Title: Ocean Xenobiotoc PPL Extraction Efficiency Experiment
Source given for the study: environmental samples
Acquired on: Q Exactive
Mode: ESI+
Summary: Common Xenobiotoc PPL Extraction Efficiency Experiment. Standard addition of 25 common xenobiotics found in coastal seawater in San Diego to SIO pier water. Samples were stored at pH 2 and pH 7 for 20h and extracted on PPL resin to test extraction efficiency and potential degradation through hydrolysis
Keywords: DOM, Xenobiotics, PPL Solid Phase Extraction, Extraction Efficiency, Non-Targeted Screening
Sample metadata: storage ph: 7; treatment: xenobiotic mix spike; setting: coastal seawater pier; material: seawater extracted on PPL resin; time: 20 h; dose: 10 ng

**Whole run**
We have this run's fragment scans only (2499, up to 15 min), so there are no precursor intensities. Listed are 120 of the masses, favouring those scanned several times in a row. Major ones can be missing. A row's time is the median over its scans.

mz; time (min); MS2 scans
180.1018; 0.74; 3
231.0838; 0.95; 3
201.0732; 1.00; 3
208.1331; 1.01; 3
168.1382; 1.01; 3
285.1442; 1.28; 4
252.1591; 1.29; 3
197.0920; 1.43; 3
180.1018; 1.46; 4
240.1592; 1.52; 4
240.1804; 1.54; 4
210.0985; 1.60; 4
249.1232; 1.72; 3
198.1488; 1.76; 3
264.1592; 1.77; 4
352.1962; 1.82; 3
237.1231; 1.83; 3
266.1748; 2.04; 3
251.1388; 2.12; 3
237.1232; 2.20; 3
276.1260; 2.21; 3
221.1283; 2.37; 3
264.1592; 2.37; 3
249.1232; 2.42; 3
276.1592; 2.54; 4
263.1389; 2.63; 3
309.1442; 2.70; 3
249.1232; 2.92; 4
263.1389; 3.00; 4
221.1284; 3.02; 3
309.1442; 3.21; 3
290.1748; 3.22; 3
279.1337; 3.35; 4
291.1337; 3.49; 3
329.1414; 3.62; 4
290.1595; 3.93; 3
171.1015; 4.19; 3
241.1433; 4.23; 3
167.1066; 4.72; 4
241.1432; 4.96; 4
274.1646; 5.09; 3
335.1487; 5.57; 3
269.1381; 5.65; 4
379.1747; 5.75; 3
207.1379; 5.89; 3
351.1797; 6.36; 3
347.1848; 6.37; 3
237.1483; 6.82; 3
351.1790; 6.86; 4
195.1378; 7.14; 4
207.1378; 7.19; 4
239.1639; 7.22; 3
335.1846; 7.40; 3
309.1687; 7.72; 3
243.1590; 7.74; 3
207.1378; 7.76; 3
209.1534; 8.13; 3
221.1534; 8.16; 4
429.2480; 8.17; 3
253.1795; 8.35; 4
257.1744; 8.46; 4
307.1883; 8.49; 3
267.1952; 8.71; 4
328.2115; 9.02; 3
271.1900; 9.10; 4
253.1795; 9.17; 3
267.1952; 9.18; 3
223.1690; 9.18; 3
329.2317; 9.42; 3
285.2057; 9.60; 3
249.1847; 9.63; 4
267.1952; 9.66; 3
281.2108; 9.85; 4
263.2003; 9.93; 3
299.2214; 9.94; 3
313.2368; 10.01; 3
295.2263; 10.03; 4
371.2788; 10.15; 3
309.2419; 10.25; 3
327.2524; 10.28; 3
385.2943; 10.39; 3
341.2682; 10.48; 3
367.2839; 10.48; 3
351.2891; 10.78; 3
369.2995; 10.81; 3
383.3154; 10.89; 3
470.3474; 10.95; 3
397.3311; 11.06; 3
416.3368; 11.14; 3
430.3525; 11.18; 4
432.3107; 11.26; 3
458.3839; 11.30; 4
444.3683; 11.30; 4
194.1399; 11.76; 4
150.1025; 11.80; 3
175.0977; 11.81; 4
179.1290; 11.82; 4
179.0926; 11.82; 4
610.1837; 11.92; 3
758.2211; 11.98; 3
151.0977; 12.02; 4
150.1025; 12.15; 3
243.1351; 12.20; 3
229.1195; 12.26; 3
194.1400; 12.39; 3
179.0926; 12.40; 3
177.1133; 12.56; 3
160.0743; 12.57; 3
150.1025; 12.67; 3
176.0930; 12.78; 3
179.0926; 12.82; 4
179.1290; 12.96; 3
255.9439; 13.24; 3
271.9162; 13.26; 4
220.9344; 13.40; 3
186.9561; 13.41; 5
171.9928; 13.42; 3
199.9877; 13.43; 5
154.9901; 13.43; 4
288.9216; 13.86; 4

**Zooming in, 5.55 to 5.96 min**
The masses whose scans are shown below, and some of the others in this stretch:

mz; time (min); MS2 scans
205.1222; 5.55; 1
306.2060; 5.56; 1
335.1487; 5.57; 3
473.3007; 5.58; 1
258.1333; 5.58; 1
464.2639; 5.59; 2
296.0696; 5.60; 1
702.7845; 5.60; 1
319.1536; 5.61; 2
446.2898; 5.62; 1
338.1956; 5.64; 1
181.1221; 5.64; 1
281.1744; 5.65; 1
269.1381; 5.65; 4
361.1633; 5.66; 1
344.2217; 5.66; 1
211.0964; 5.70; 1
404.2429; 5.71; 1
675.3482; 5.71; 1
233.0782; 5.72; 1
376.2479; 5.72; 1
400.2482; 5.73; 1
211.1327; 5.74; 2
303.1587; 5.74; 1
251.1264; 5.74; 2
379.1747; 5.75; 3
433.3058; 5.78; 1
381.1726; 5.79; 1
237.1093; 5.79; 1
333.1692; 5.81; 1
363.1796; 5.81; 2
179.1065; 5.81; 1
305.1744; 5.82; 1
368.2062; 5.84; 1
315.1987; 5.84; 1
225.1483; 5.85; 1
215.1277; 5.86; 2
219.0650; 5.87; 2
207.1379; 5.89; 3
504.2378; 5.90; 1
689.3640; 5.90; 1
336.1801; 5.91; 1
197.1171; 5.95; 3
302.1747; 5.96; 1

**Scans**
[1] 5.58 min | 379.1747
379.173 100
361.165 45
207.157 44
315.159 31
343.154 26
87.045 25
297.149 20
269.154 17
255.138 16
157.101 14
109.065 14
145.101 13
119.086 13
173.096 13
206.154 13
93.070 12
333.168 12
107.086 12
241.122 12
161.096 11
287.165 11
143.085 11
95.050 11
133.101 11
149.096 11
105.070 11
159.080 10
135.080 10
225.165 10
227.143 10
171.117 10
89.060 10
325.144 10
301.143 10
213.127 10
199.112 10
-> Mass differences fit H2O to 361.165, 2 H2O to 343.154, 3 H2O to 325.144, CH2O2 + H2O to 315.159. Fragments with one fitting formula: 171.117 C13H15+, 161.096 C11H13O+, 159.080 C11H11O+, 149.096 C10H13O+, 145.101 C11H13+, 135.080 C9H11O+, 119.086 C9H11+, 109.065 C7H9O+, 107.086 C8H11+, 105.070 C8H9+, 95.050 C6H7O+, 93.070 C7H9+, 89.060 C4H9O2+, 87.045 C4H7O2+. Often a marker: 89.060 (polyethylene glycol unit); isomers are possible.

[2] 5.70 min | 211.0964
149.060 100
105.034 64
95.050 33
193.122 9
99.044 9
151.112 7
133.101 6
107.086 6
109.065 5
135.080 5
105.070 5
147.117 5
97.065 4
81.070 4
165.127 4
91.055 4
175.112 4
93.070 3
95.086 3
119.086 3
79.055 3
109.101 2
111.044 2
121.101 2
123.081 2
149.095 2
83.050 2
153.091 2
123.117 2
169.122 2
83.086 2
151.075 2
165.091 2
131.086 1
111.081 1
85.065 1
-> [M+H]+ of C11H14O4; best candidate, uncertain: 2-(2-Hydroxyethoxy)ethyl benzoate, O=C(OCCOCCO)c1ccccc1. Estimated probability 0.56. Class: Benzene and substituted derivatives.
Peak formulas, by exact mass:
- 95.050 C6H7O+
- 97.065 C6H9O+
- 99.044 C5H7O2+
- 105.034 C7H5O+
- 105.070 C8H9+
- 107.086 C8H11+
- 109.065 C7H9O+
- 135.080 C9H11O+ (C2H4O3 lost)
- 149.060 C9H9O2+ (C2H6O2 lost)
Possible structures for C11H14O4 [M+H]+ (probability):
- 0.56 2-(2-Hydroxyethoxy)ethyl benzoate, O=C(OCCOCCO)c1ccccc1
- 0.44 none of these

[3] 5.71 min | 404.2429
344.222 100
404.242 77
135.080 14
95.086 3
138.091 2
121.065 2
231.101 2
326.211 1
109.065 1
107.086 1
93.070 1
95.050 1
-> The ion is C23H34NO5+. Estimated probability 1.00.
Peak formulas, by exact mass:
- 135.080 C9H11O+
- 344.222 C21H30NO3+ (C2H4O2 lost)
- 404.242 precursor

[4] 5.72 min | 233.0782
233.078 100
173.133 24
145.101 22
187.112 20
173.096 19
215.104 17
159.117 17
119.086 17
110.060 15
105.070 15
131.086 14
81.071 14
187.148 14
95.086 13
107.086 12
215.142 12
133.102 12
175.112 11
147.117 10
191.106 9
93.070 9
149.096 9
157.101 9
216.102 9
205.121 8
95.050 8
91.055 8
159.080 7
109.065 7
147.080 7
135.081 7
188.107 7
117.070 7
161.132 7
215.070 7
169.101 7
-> Comes out with scan 2, and together they fit one molecule, C11H14O4, as [M+H]+ there and [M+Na]+ here. The ion is then C11H14NaO4+.

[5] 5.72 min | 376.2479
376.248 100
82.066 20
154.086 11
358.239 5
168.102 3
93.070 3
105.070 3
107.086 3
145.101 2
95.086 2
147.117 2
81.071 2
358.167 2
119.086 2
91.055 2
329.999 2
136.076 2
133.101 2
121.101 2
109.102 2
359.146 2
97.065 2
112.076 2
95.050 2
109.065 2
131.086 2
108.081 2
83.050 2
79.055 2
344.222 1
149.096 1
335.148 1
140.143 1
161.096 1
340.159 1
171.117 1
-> The ion is C22H34NO4+. Estimated probability 1.00.
Peak formulas, by exact mass:
- 79.055 C6H7+
- 81.071 C6H9+
- 82.066 C5H8N+
- 83.050 C5H7O+
- 91.055 C7H7+
- 93.070 C7H9+
- 95.050 C6H7O+
- 95.086 C7H11+
- 97.065 C6H9O+
- 105.070 C8H9+
- 107.086 C8H11+
- 108.081 C7H10N+
- 109.065 C7H9O+
- 109.102 C8H13+
- 112.076 C6H10NO+
- 119.086 C9H11+
- 131.086 C10H11+
- 136.076 C8H10NO+
- 140.143 C9H18N+
- 145.101 C11H13+
- 147.117 C11H15+
- 149.096 C10H13O+
- 154.086 C8H12NO2+
- 161.096 C11H13O+
- 168.102 C9H14NO2+
- 171.117 C13H15+
- 344.222 C21H30NO3+ (CH4O lost)
- 358.239 C22H32NO3+ (H2O lost)
- 376.248 precursor

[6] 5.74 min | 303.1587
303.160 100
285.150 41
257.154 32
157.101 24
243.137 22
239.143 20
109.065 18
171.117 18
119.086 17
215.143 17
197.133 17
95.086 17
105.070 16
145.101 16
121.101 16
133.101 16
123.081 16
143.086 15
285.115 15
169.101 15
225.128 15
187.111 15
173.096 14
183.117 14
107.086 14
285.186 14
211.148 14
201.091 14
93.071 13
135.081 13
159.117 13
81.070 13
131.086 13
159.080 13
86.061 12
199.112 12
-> The ion is C18H23O4+. Estimated probability 1.00.
Peak formulas, by exact mass:
- 81.070 C6H9+
- 93.071 C7H9+
- 95.086 C7H11+
- 105.070 C8H9+
- 107.086 C8H11+
- 109.065 C7H9O+
- 119.086 C9H11+
- 131.086 C10H11+
- 135.081 C9H11O+
- 143.086 C11H11+
- 145.101 C11H13+
- 157.101 C12H13+
- 159.080 C11H11O+
- 159.117 C12H15+
- 169.101 C13H13+
- 171.117 C13H15+
- 173.096 C12H13O+
- 183.117 C14H15+
- 187.111 C13H15O+
- 197.133 C15H17+
- 199.112 C14H15O+
- 201.091 C13H13O2+
- 211.148 C16H19+ (C2H4O4 lost)
- 215.143 C15H19O+ (C3H4O3 lost)
- 225.128 C16H17O+ (C2H6O3 lost)
- 239.143 C17H19O+ (CH2O2 + H2O lost)
- 257.154 C17H21O2+ (CH2O2 lost)
- 285.150 C18H21O3+ (H2O lost)
- 303.160 precursor

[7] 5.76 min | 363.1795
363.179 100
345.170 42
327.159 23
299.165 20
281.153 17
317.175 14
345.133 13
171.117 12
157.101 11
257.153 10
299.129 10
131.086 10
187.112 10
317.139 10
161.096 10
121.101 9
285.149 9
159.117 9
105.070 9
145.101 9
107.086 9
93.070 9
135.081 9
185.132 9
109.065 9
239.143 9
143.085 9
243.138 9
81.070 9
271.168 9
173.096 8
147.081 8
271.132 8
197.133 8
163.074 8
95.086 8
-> The ion is C20H27O6+. Estimated probability 1.00.
Peak formulas, by exact mass:
- 81.070 C6H9+
- 93.070 C7H9+
- 95.086 C7H11+
- 105.070 C8H9+
- 107.086 C8H11+
- 109.065 C7H9O+
- 131.086 C10H11+
- 135.081 C9H11O+
- 143.085 C11H11+
- 145.101 C11H13+
- 147.081 C10H11O+
- 157.101 C12H13+
- 159.117 C12H15+
- 161.096 C11H13O+
- 171.117 C13H15+
- 173.096 C12H13O+
- 185.132 C14H17+
- 187.112 C13H15O+
- 197.133 C15H17+
- 239.143 C17H19O+
- 243.138 C16H19O2+
- 281.153 C19H21O2+
- 285.149 C18H21O3+ (C2H6O3 lost)
- 299.129 C18H19O4+
- 299.165 C19H23O3+ (CH2O2 + H2O lost)
- 317.139 C18H21O5+ (C2H6O lost)
- 317.175 C19H25O4+ (CH2O2 lost)
- 327.159 C20H23O4+ (2 H2O lost)
- 345.170 C20H25O5+ (H2O lost)
- 363.179 precursor

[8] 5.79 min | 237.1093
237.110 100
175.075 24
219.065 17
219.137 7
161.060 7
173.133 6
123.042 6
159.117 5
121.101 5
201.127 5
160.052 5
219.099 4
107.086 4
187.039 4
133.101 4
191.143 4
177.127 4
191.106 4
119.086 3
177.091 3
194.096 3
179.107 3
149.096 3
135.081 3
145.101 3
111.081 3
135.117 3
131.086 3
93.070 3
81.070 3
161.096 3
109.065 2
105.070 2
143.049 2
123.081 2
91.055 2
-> Best ion formula, uncertain: C11H18NaO4+. This scan alone may not settle the call.

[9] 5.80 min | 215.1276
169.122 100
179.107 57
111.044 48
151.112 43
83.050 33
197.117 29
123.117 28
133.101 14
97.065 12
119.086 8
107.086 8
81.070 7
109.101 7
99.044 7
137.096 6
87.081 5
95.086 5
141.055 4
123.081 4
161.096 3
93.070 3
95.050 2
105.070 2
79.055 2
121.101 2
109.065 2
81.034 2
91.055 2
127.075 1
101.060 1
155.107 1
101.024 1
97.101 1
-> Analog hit: Sebacic acid | O=C(O)CCCCCCCCC(=O)O | [M+H-H2O]+ | delta +30.0106 | +CH2O. That gives C11H19O4+. The scaffold is a hypothesis.
Peak formulas, by exact mass:
- 79.055 C6H7+
- 81.070 C6H9+
- 83.050 C5H7O+
- 93.070 C7H9+
- 95.086 C7H11+
- 97.065 C6H9O+
- 97.101 C7H13+
- 107.086 C8H11+
- 109.065 C7H9O+
- 119.086 C9H11+
- 127.075 C7H11O2+ (C4H8O2 lost)
- 137.096 C9H13O+ (C2H6O3 lost)
- 151.112 C10H15O+ (CH2O2 + H2O lost)
- 161.096 C11H13O+ (3 H2O lost)
- 169.122 C10H17O2+ (CH2O2 lost)
- 179.107 C11H15O2+ (2 H2O lost)
- 197.117 C11H17O3+ (H2O lost)

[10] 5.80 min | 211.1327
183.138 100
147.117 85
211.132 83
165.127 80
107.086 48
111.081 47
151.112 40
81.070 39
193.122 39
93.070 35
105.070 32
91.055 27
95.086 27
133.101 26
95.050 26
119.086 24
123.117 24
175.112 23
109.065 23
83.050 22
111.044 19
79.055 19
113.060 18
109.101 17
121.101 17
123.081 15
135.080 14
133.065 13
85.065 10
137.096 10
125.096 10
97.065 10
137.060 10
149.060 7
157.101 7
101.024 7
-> The ion is C12H19O3+. Estimated probability 1.00.
Peak formulas, by exact mass:
- 79.055 C6H7+
- 81.070 C6H9+
- 83.050 C5H7O+
- 85.065 C5H9O+
- 91.055 C7H7+
- 93.070 C7H9+
- 95.050 C6H7O+
- 95.086 C7H11+
- 97.065 C6H9O+
- 101.024 C4H5O3+
- 105.070 C8H9+
- 107.086 C8H11+
- 109.065 C7H9O+
- 109.101 C8H13+
- 111.044 C6H7O2+
- 111.081 C7H11O+
- 113.060 C6H9O2+ (C6H10O lost)
- 119.086 C9H11+ (C3H8O3 lost)
- 123.117 C9H15+ (C3H4O3 lost)
- 125.096 C8H13O+ (C4H6O2 lost)
- 133.065 C9H9O+
- 135.080 C9H11O+ (C3H8O2 lost)
- 137.060 C8H9O2+ (C4H10O lost)
- 137.096 C9H13O+ (C3H6O2 lost)
- 147.117 C11H15+ (CH2O2 + H2O lost)
- 149.060 C9H9O2+
- 151.112 C10H15O+ (C2H4O2 lost)
- 157.101 C12H13+ (3 H2O lost)
- 165.127 C11H17O+ (CH2O2 lost)
- 175.112 C12H15O+ (2 H2O lost)
- 183.138 C11H19O2+ (CO lost)
- 193.122 C12H17O2+ (H2O lost)
- 211.132 precursor

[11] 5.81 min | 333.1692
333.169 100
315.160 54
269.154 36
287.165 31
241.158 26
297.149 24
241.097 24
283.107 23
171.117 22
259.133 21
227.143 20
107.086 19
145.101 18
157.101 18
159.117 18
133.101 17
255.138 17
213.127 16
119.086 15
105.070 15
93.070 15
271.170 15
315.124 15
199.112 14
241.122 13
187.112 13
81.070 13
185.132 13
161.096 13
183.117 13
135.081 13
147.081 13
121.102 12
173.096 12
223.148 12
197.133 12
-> The ion is C19H25O5+. Estimated probability 1.00.
Peak formulas, by exact mass:
- 81.070 C6H9+
- 93.070 C7H9+
- 105.070 C8H9+
- 107.086 C8H11+
- 119.086 C9H11+
- 135.081 C9H11O+
- 145.101 C11H13+
- 147.081 C10H11O+
- 157.101 C12H13+
- 159.117 C12H15+
- 161.096 C11H13O+
- 171.117 C13H15+
- 173.096 C12H13O+
- 183.117 C14H15+
- 185.132 C14H17+
- 187.112 C13H15O+
- 197.133 C15H17+
- 199.112 C14H15O+
- 213.127 C15H17O+
- 223.148 C17H19+
- 227.143 C16H19O+
- 241.122 C16H17O2+ (C3H8O3 lost)
- 241.158 C17H21O+ (C2H4O4 lost)
- 255.138 C17H19O2+ (C2H6O3 lost)
- 259.133 C16H19O3+ (C3H6O2 lost)
- 269.154 C18H21O2+ (CH2O2 + H2O lost)
- 271.170 C18H23O2+ (CH2O3 lost)
- 287.165 C18H23O3+ (CH2O2 lost)
- 297.149 C19H21O3+ (2 H2O lost)
- 315.160 C19H23O4+ (H2O lost)
- 333.169 precursor

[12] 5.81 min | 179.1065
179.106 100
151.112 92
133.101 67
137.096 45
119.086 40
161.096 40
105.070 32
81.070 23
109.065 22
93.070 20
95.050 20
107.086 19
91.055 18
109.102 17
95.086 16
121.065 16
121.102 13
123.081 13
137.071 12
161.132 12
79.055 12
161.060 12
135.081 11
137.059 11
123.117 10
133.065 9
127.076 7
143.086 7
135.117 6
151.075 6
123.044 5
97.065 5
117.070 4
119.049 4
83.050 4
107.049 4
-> The ion is C11H15O2+. Estimated probability 1.00.
Peak formulas, by exact mass:
- 79.055 C6H7+
- 81.070 C6H9+ (C5H6O2 lost)
- 83.050 C5H7O+ (C6H8O lost)
- 91.055 C7H7+ (C4H8O2 lost)
- 93.070 C7H9+ (C4H6O2 lost)
- 95.050 C6H7O+ (C5H8O lost)
- 95.086 C7H11+ (C4H4O2 lost)
- 97.065 C6H9O+ (C5H6O lost)
- 105.070 C8H9+ (C3H6O2 lost)
- 107.049 C7H7O+ (C4H8O lost)
- 107.086 C8H11+ (C3H4O2 lost)
- 109.065 C7H9O+ (C4H6O lost)
- 109.102 C8H13+ (C3H2O2 lost)
- 117.070 C9H9+ (C2H6O2 lost)
- 119.049 C8H7O+ (C3H8O lost)
- 119.086 C9H11+ (C2H4O2 lost)
- 121.065 C8H9O+ (C3H6O lost)
- 123.044 C7H7O2+ (C4H8 lost)
- 123.117 C9H15+ (C2O2 lost)
- 127.076 C7H11O2+ (C4H4 lost)
- 133.065 C9H9O+ (C2H6O lost)
- 135.081 C9H11O+ (C2H4O lost)
- 135.117 C10H15+ (CO2 lost)
- 137.059 C8H9O2+ (C3H6 lost)
- 137.096 C9H13O+ (C2H2O lost)
- 143.086 C11H11+ (2 H2O lost)
- 151.075 C9H11O2+ (C2H4 lost)
- 151.112 C10H15O+ (CO lost)
- 161.096 C11H13O+ (H2O lost)
- 179.106 precursor

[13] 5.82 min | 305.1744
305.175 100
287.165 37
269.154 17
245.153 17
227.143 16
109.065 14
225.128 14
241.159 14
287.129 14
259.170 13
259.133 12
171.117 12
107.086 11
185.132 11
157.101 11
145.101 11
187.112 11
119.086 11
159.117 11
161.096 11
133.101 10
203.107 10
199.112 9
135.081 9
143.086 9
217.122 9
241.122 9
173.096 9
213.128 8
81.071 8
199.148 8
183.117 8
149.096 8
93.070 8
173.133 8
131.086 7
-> The ion is C18H25O4+. Estimated probability 1.00.
Peak formulas, by exact mass:
- 81.071 C6H9+
- 93.070 C7H9+
- 107.086 C8H11+
- 109.065 C7H9O+
- 119.086 C9H11+
- 131.086 C10H11+
- 135.081 C9H11O+
- 143.086 C11H11+
- 145.101 C11H13+
- 149.096 C10H13O+
- 157.101 C12H13+
- 159.117 C12H15+
- 161.096 C11H13O+
- 171.117 C13H15+
- 173.096 C12H13O+
- 173.133 C13H17+
- 183.117 C14H15+
- 185.132 C14H17+
- 187.112 C13H15O+
- 199.112 C14H15O+
- 199.148 C15H19+
- 203.107 C13H15O2+
- 213.128 C15H17O+ (C3H8O3 lost)
- 217.122 C14H17O2+ (C4H8O2 lost)
- 225.128 C16H17O+
- 227.143 C16H19O+ (C2H6O3 lost)
- 241.122 C16H17O2+
- 241.159 C17H21O+ (CH2O2 + H2O lost)
- 245.153 C16H21O2+ (C2H4O2 lost)
- 259.133 C16H19O3+ (C2H6O lost)
- 259.170 C17H23O2+ (CH2O2 lost)
- 269.154 C18H21O2+ (2 H2O lost)
- 287.165 C18H23O3+ (H2O lost)
- 305.175 precursor

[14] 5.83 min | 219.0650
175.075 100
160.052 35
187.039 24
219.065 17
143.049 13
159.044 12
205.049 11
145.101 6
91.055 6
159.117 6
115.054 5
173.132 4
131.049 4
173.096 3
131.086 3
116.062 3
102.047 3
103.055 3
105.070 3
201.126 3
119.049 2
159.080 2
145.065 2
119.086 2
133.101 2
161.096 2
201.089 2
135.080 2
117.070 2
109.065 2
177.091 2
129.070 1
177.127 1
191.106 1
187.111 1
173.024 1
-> The ion is C12H11O4+. Estimated probability 1.00.
Peak formulas, by exact mass:
- 91.055 C7H7+
- 115.054 C9H7+
- 143.049 C10H7O+ (C2H4O3 lost)
- 159.044 C10H7O2+ (C2H4O2 lost)
- 160.052 C10H8O2+•
- 175.075 C11H11O2+ (CO2 lost)
- 187.039 C11H7O3+ (CH4O lost)
- 205.049 C11H9O4+ (CH2 lost)
- 219.065 precursor

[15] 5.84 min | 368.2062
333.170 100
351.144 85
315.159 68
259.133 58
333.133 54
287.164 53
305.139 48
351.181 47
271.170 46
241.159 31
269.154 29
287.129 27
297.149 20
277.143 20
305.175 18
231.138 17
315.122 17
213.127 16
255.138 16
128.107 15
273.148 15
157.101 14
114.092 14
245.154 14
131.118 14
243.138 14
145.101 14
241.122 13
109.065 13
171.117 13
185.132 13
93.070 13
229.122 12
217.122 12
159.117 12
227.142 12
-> C19H30NO6+; most likely C19H26O6 as [M+NH4]+. No structure assigned. Estimated probability 0.98.
Peak formulas, by exact mass:
- 93.070 C7H9+
- 109.065 C7H9O+
- 145.101 C11H13+
- 157.101 C12H13+
- 159.117 C12H15+
- 171.117 C13H15+
- 185.132 C14H17+
- 217.122 C14H17O2+
- 231.138 C15H19O2+
- 241.122 C16H17O2+
- 241.159 C17H21O+
- 243.138 C16H19O2+
- 245.154 C16H21O2+
- 255.138 C17H19O2+
- 259.133 C16H19O3+
- 269.154 C18H21O2+
- 271.170 C18H23O2+
- 273.148 C17H21O3+
- 277.143 C16H21O4+ (C3H9NO2 lost)
- 287.129 C17H19O4+
- 287.164 C18H23O3+
- 297.149 C19H21O3+
- 305.139 C17H21O5+
- 305.175 C18H25O4+ (CH5NO2 lost)
- 315.159 C19H23O4+ (2 H2O + NH3 lost)
- 333.170 C19H25O5+ (H2O + NH3 lost)
- 351.181 C19H27O6+ (NH3 lost)

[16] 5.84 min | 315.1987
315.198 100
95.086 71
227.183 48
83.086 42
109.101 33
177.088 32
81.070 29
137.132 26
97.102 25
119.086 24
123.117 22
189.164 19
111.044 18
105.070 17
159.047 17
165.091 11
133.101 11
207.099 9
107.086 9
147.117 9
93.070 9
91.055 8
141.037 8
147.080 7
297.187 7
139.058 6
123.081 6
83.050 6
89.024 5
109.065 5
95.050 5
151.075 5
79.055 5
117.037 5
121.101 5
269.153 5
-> Formula only (level 4): ion C17H31O3S+; adduct uncertain.
Peak formulas, by exact mass:
- 79.055 C6H7+
- 81.070 C6H9+
- 83.050 C5H7O+
- 83.086 C6H11+
- 89.024 C3H5O3+
- 91.055 C7H7+
- 93.070 C7H9+
- 95.050 C6H7O+
- 95.086 C7H11+
- 97.102 C7H13+
- 105.070 C8H9+
- 107.086 C8H11+
- 109.065 C7H9O+
- 109.101 C8H13+
- 111.044 C6H7O2+
- 117.037 C5H9OS+
- 119.086 C9H11+
- 123.117 C9H15+
- 137.132 C10H17+
- 139.058 C8H11S+
- 141.037 C7H9OS+
- 147.080 C10H11O+
- 147.117 C11H15+
- 151.075 C9H11O2+
- 159.047 C7H11O2S+
- 165.091 C10H13O2+
- 189.164 C14H21+
- 227.183 C14H27S+ (C3H4O3 lost)
- 315.198 precursor

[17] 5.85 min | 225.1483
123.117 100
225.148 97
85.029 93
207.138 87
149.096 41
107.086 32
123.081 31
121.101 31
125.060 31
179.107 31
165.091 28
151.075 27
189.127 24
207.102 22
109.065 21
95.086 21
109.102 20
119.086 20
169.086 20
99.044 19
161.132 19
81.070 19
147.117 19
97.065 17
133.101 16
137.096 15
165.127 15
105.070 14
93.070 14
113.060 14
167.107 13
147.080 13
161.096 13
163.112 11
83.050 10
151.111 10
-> C13H21O3+; most likely C13H20O3 as [M+H]+. No structure assigned. Estimated probability 0.93.
Peak formulas, by exact mass:
- 81.070 C6H9+
- 83.050 C5H7O+
- 85.029 C4H5O2+
- 93.070 C7H9+
- 95.086 C7H11+
- 97.065 C6H9O+
- 99.044 C5H7O2+
- 105.070 C8H9+
- 107.086 C8H11+
- 109.065 C7H9O+
- 109.102 C8H13+
- 113.060 C6H9O2+
- 119.086 C9H11+
- 123.117 C9H15+
- 125.060 C7H9O2+
- 137.096 C9H13O+ (C4H8O2 lost)
- 147.080 C10H11O+
- 147.117 C11H15+ (C2H6O3 lost)
- 149.096 C10H13O+ (C3H8O2 lost)
- 151.075 C9H11O2+ (C4H10O lost)
- 151.111 C10H15O+ (C3H6O2 lost)
- 161.096 C11H13O+
- 161.132 C12H17+ (CH2O2 + H2O lost)
- 163.112 C11H15O+ (C2H6O2 lost)
- 165.091 C10H13O2+ (C3H8O lost)
- 165.127 C11H17O+ (C2H4O2 lost)
- 167.107 C10H15O2+ (C3H6O lost)
- 169.086 C9H13O3+ (C4H8 lost)
- 179.107 C11H15O2+ (C2H6O lost)
- 189.127 C13H17O+ (2 H2O lost)
- 207.138 C13H19O2+ (H2O lost)
- 225.148 precursor

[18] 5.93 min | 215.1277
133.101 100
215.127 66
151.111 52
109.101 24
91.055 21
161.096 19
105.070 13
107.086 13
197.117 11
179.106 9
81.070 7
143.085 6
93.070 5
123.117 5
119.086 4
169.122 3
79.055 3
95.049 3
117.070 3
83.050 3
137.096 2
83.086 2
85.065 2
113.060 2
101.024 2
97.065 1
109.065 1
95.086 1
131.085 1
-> Tentatively the lipid FA 11:2;O2 (C11H18O4, [M+H]+). Estimated probability 0.61.
Peak formulas, by exact mass:
- 81.070 C6H9+
- 91.055 C7H7+
- 93.070 C7H9+
- 105.070 C8H9+
- 107.086 C8H11+
- 109.101 C8H13+
- 119.086 C9H11+
- 123.117 C9H15+ (C2H4O4 lost)
- 143.085 C11H11+
- 151.111 C10H15O+ (CH2O2 + H2O lost)
- 161.096 C11H13O+ (3 H2O lost)
- 179.106 C11H15O2+ (2 H2O lost)
- 197.117 C11H17O3+ (H2O lost)
- 215.127 precursor

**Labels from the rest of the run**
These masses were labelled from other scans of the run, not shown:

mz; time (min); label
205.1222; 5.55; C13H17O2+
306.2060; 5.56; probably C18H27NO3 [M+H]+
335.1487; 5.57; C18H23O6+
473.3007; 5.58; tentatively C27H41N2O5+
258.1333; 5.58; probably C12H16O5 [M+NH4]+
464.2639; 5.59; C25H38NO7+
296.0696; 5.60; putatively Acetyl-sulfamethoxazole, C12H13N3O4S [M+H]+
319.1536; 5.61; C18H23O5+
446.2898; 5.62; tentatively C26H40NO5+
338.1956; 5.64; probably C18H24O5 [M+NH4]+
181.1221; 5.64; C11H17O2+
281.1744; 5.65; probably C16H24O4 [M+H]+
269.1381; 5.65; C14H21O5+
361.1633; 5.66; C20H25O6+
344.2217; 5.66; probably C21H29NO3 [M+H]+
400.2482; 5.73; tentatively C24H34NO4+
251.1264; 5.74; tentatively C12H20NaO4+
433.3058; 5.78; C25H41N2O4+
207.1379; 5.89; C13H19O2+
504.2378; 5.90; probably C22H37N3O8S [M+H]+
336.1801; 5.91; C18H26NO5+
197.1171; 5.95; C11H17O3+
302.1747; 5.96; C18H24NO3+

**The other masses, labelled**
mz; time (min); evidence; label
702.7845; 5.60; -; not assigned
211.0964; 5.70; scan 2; tentatively 2-(2-Hydroxyethoxy)ethyl benzoate, C11H14O4 [M+H]+, usually a lab contaminant
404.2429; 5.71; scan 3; C23H34NO5+
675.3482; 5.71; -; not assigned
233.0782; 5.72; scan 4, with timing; probably [M+Na]+ of the molecule that gives 211.0964 (tentatively 2-(2-Hydroxyethoxy)ethyl benzoate), usually a lab contaminant
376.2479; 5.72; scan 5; C22H34NO4+
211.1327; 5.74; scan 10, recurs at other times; C12H19O3+ (perhaps background, or a peak's tail)
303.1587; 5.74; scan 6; C18H23O4+
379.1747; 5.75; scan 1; not assigned
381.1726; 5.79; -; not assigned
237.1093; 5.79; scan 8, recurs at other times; tentatively C11H18NaO4+ (perhaps background, or a peak's tail)
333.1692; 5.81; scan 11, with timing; probably [M+H-H2O]+ of the molecule that gives 368.2062 (C19H26O6)
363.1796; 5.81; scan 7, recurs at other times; C20H27O6+ (perhaps background, or a peak's tail)
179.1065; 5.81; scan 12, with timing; probably [M+H-2H2O]+ of the molecule that gives 215.1277 (tentatively FA 11:2;O2)
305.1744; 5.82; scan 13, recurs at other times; C18H25O4+ (perhaps background, or a peak's tail)
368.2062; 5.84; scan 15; probably C19H26O6 [M+NH4]+
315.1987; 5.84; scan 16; C17H31O3S+
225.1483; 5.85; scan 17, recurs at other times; probably C13H20O3 [M+H]+ (perhaps background, or a peak's tail)
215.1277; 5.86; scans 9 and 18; tentatively FA 11:2;O2, C11H18O4 [M+H]+
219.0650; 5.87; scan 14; C12H11O4+
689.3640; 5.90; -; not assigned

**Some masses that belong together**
- At 5.70 min, 2 masses probably come from one molecule, tentatively 2-(2-Hydroxyethoxy)ethyl benzoate (C11H14O4), usually a lab contaminant: 211.0964 [M+H]+ and 233.0782 [M+Na]+.
- At 5.84 min, 2 masses probably come from one molecule, C19H26O6: 368.2062 [M+NH4]+ and 333.1692 [M+H-H2O]+.
- At 5.86 min, 2 masses probably come from one molecule, tentatively FA 11:2;O2 (C11H18O4): 215.1277 [M+H]+ and 179.1065 [M+H-2H2O]+.